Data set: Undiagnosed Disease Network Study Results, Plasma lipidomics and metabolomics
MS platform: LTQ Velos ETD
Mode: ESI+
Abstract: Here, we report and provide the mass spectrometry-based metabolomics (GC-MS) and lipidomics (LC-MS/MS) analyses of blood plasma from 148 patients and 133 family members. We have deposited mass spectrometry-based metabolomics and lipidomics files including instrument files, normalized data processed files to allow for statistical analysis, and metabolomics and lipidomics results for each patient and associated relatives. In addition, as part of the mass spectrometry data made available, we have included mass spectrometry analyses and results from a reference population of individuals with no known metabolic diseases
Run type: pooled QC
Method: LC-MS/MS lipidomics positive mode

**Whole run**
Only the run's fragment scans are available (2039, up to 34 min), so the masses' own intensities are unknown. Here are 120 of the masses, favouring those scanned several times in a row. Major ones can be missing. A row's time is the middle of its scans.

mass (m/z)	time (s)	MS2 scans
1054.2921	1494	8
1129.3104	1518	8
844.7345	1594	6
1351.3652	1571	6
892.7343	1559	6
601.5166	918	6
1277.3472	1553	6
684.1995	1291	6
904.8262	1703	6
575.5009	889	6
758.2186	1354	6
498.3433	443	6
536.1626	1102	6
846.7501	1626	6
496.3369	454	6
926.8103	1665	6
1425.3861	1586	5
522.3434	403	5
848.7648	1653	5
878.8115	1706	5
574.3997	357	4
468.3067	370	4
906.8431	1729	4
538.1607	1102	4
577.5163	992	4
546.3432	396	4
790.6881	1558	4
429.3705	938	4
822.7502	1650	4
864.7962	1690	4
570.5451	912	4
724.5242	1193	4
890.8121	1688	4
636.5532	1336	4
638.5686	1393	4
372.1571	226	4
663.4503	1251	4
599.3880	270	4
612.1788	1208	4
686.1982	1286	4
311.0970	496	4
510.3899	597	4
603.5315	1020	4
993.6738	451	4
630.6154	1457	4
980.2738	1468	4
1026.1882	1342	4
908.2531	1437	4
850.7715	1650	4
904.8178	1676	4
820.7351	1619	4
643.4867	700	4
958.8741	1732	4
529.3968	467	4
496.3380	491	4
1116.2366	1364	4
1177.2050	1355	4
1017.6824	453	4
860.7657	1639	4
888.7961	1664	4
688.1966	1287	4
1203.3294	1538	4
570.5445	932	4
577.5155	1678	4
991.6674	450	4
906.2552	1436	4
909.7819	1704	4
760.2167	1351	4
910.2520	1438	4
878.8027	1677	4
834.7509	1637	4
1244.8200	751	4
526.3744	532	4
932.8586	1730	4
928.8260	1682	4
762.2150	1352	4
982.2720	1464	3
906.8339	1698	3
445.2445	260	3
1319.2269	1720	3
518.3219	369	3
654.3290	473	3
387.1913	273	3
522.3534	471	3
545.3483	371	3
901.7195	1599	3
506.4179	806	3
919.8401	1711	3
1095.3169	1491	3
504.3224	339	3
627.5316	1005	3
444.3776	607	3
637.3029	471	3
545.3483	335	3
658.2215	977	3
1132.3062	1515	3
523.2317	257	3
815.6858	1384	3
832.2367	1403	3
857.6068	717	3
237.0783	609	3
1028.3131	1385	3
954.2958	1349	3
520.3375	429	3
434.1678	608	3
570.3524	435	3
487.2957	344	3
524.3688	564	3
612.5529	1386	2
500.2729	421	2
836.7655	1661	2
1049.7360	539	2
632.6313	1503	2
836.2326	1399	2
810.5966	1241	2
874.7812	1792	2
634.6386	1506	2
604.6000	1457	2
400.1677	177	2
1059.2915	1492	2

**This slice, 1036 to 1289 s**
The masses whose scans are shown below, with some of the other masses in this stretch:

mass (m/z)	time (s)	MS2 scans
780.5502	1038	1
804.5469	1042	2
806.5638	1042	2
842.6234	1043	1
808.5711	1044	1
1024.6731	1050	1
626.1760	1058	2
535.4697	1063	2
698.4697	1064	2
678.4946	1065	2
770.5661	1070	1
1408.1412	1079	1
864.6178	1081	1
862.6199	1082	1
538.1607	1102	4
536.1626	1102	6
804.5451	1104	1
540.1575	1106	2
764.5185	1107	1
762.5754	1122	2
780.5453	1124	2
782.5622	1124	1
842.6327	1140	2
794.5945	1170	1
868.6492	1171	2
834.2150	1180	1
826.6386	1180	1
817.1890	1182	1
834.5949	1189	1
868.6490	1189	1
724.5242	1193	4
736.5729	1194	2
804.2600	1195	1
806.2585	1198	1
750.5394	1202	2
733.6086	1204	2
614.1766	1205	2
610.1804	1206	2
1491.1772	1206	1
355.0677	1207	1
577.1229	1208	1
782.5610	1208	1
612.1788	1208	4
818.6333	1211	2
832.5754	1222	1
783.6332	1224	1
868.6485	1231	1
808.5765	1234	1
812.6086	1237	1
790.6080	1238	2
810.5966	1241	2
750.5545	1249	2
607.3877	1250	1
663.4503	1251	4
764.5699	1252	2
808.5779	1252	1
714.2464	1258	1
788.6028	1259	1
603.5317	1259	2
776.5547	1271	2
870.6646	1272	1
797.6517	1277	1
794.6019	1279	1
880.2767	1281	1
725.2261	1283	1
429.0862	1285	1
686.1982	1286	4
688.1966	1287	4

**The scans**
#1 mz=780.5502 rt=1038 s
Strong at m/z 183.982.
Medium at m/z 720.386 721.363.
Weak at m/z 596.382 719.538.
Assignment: Ion formula probably C44H79NO8P+. Some main peaks are unassigned, so the spectrum may be mixed.

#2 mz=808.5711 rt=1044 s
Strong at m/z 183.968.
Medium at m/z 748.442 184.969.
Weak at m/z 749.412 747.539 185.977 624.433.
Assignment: Ion formula probably C46H81NO8P+. The selected precursor is its M+2 isotope peak.

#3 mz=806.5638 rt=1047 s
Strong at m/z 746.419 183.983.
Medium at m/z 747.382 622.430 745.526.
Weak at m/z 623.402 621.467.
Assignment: Ion formula probably C46H81NO8P+. A better scan would help confirm this. Some main peaks are unassigned, so the spectrum may be mixed.

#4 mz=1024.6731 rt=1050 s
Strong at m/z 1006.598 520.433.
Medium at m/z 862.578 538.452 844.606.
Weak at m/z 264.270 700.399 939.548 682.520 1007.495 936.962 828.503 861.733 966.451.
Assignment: Ion formula probably C52H98NO18+. Some main peaks are unassigned, so the spectrum may be mixed.

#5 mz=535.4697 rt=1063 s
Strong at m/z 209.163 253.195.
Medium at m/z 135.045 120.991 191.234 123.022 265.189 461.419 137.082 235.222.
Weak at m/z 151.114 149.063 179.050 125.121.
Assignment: The ion is C34H63O4+. A better scan would help confirm this.

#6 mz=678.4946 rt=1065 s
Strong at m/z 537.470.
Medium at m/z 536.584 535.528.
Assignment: Ion formula probably C36H71NO8P+. The selected precursor is its M+2 isotope peak.

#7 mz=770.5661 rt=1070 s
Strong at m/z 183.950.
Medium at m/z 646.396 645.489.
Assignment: Ion formula probably C43H81NO8P+. A better scan would help confirm this. Some main peaks are unassigned, so the spectrum may be mixed.

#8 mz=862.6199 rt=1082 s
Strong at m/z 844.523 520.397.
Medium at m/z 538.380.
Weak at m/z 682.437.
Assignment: The ion is C46H88NO13+. A better scan would help confirm this. Some main peaks are unassigned, so the spectrum may be mixed.

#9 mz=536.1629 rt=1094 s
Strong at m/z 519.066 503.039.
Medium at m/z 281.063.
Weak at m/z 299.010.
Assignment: Likely siloxane background ion. A better scan would help confirm this. Estimated probability 0.93.

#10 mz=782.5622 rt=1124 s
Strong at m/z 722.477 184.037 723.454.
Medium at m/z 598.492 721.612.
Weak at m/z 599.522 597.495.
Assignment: Ion formula probably C44H81NO8P+. Some main peaks are unassigned, so the spectrum may be mixed.

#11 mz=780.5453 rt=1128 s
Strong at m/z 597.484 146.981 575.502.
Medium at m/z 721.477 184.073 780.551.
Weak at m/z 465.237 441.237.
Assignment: C42H80NNaO8P+; most likely C42H80NO8P as [M+Na]+. No structure assigned. Estimated probability 0.83. Class: Glycerophospholipids.
Fragment ions: 146.981 C2H5NaO4P+; 465.237 C23H39NaO6P+; 721.477 C39H71NaO8P+ (C3H9N lost); 780.551 C42H80NNaO8P+ precursor

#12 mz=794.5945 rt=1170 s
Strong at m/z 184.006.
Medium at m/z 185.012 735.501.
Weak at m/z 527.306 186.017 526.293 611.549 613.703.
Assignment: A weak lead: PC 38:4, C46H84NO8P, [M+H-H2O]+. The selected precursor is its M+2 isotope peak. Estimated probability 0.63.

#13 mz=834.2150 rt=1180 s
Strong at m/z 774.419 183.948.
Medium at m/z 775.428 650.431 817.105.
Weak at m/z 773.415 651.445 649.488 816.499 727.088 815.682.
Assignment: Likely siloxane background ion. A better scan would help confirm this. Estimated probability 0.93.

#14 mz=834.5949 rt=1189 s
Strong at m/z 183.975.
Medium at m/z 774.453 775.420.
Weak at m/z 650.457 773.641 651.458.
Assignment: Ion formula probably C48H85NO8P+. Estimated probability 0.71. Class: Glycerophospholipids. A better scan would help confirm this.

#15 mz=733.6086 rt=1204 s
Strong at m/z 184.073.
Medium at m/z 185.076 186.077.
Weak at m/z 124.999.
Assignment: Ion formula probably C41H84N2O6P+. The selected precursor is its M+2 isotope peak. Estimated probability 0.66.

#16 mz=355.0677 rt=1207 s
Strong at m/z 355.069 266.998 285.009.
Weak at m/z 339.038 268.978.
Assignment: Likely siloxane background ion. Estimated probability 0.95.

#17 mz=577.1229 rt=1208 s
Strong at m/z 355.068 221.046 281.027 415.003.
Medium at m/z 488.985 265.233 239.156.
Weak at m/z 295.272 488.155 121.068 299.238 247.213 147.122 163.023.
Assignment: Likely siloxane background ion. A better scan would help confirm this. Estimated probability 0.93.

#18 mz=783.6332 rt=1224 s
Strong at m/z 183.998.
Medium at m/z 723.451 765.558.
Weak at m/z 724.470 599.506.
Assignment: The ion is C45H88N2O6P+. A better scan would help confirm this. Some main peaks are unassigned, so the spectrum may be mixed.

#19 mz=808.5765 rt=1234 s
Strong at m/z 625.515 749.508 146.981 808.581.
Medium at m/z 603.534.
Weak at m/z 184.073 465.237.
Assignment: Ion formula probably C44H84NNaO8P+. Estimated probability 0.64.
Fragment ions: 146.981 C2H5NaO4P+; 603.534 C39H71O4+; 749.508 C41H75NaO8P+ (C3H9N lost); 808.581 C44H84NNaO8P+ precursor

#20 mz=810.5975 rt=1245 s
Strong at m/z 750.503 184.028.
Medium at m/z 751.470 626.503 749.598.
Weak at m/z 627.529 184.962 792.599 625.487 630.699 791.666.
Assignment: Ion formula probably C46H85NO8P+. A better scan would help confirm this. Some main peaks are unassigned, so the spectrum may be mixed.

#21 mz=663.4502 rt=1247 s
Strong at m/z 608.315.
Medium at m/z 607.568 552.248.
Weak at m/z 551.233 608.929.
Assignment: The ion is C42H64O4P+. A better scan would help confirm this. Some main peaks are unassigned, so the spectrum may be mixed.

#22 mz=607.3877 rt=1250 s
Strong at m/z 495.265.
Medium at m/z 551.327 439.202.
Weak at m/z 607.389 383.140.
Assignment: C38H56O4P+; most likely C38H55O4P as [M+H]+. No structure assigned. Estimated probability 0.88.
Fragment ions: 439.202 C26H32O4P+ (C12H24 lost); 495.265 C30H40O4P+ (C8H16 lost); 551.327 C34H48O4P+ (C4H8 lost); 607.389 C38H56O4P+ precursor
Structure candidates for C38H55O4P [M+H]+, most likely first: 0.16 CC(C)(C)c1ccc(OP(=O)(Oc2ccc(C(C)(C)C)cc2C(C)(C)C)Oc2ccc(C(C)(C)C)cc2C(C)(C)C)cc1 (in silico); 0.04 (2-tert-butylphenyl) bis(2,4-ditert-butylphenyl) phosphate, CC(C)(C)c1ccc(OP(=O)(Oc2ccccc2C(C)(C)C)Oc2ccc(C(C)(C)C)cc2C(C)(C)C)c(C(C)(C)C)c1; 0.80 something else

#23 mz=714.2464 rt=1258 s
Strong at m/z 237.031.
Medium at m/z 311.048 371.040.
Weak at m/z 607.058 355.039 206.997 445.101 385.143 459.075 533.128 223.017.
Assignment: Formula candidates: C34H40N3O14+ 0.10.

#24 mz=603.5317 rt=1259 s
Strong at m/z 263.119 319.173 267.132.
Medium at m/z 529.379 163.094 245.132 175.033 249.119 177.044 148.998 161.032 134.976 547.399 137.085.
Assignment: The ion is C39H71O4+. A better scan would help confirm this. Some main peaks are unassigned, so the spectrum may be mixed.

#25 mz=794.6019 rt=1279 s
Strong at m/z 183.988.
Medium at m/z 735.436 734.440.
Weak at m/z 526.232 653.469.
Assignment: Ion formula probably C46H85NO7P+.

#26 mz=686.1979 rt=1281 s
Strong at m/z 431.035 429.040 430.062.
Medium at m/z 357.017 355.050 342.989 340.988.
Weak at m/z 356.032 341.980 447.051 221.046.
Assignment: Likely siloxane background ion. A better scan would help confirm this. Estimated probability 0.93.

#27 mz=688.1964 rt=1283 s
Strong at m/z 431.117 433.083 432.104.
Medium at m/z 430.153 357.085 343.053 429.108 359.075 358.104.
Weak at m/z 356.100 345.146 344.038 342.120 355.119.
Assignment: Formula candidates: C34H35NNaO13+ 0.09.

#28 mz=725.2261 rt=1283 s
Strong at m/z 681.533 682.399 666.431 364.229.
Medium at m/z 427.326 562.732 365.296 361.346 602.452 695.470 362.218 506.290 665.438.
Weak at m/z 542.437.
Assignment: Ion formula probably C33H41O18+. A better scan would help confirm this. Some main peaks are unassigned, so the spectrum may be mixed.

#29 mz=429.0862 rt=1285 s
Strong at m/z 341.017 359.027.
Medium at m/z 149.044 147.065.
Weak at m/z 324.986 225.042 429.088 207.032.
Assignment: Likely siloxane background ion. Estimated probability 0.95.

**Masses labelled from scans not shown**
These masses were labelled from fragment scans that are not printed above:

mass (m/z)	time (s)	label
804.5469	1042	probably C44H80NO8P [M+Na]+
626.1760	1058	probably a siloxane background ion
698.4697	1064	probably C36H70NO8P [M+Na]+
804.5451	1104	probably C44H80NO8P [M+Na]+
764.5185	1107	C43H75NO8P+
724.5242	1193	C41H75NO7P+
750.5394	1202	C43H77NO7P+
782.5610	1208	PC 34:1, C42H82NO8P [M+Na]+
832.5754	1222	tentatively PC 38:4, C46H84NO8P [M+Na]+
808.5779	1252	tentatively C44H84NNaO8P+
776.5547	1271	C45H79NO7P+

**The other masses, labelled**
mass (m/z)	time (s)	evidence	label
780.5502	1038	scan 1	tentatively C44H79NO8P+ (the spectrum may be mixed)
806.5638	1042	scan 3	tentatively C46H81NO8P+ (the spectrum may be mixed)
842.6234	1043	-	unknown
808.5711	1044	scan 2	perhaps an isotope peak of C46H81NO8P+
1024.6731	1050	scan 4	tentatively C52H98NO18+ (the spectrum may be mixed)
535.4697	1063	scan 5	probably C34H63O4+
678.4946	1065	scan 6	perhaps an isotope peak of C36H71NO8P+
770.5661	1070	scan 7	tentatively C43H81NO8P+ (the spectrum may be mixed)
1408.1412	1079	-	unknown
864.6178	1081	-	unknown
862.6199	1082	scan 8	probably C46H88NO13+ (the spectrum may be mixed)
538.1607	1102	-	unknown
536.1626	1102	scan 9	probably a siloxane background ion
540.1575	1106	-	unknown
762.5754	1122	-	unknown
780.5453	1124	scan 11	probably C42H80NO8P [M+Na]+
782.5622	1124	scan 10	tentatively C44H81NO8P+ (the spectrum may be mixed)
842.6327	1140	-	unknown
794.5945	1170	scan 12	perhaps an isotope peak of C46H83NO7P+
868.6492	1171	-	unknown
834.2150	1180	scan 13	probably a siloxane background ion
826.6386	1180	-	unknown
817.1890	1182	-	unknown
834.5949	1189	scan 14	tentatively C48H85NO8P+
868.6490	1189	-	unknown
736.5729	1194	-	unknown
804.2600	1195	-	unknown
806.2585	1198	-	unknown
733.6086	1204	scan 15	perhaps an isotope peak of C41H84N2O6P+
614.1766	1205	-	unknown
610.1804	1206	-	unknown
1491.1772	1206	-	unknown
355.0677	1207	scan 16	probably a siloxane background ion
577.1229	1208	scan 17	probably a siloxane background ion
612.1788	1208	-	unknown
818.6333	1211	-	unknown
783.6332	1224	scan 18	probably C45H88N2O6P+ (the spectrum may be mixed)
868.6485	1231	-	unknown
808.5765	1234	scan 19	tentatively C44H84NNaO8P+
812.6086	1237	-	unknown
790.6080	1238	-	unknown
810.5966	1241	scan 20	tentatively C46H85NO8P+ (the spectrum may be mixed)
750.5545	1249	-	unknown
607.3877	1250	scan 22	probably C38H55O4P [M+H]+
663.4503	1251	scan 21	probably C42H64O4P+ (the spectrum may be mixed)
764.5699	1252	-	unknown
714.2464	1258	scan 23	unknown
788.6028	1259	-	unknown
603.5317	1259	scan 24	probably C39H71O4+ (the spectrum may be mixed)
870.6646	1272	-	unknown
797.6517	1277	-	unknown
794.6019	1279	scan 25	tentatively C46H85NO7P+
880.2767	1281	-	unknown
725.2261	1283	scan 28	tentatively C33H41O18+ (the spectrum may be mixed)
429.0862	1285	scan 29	probably a siloxane background ion
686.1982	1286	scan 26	probably a siloxane background ion
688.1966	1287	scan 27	unknown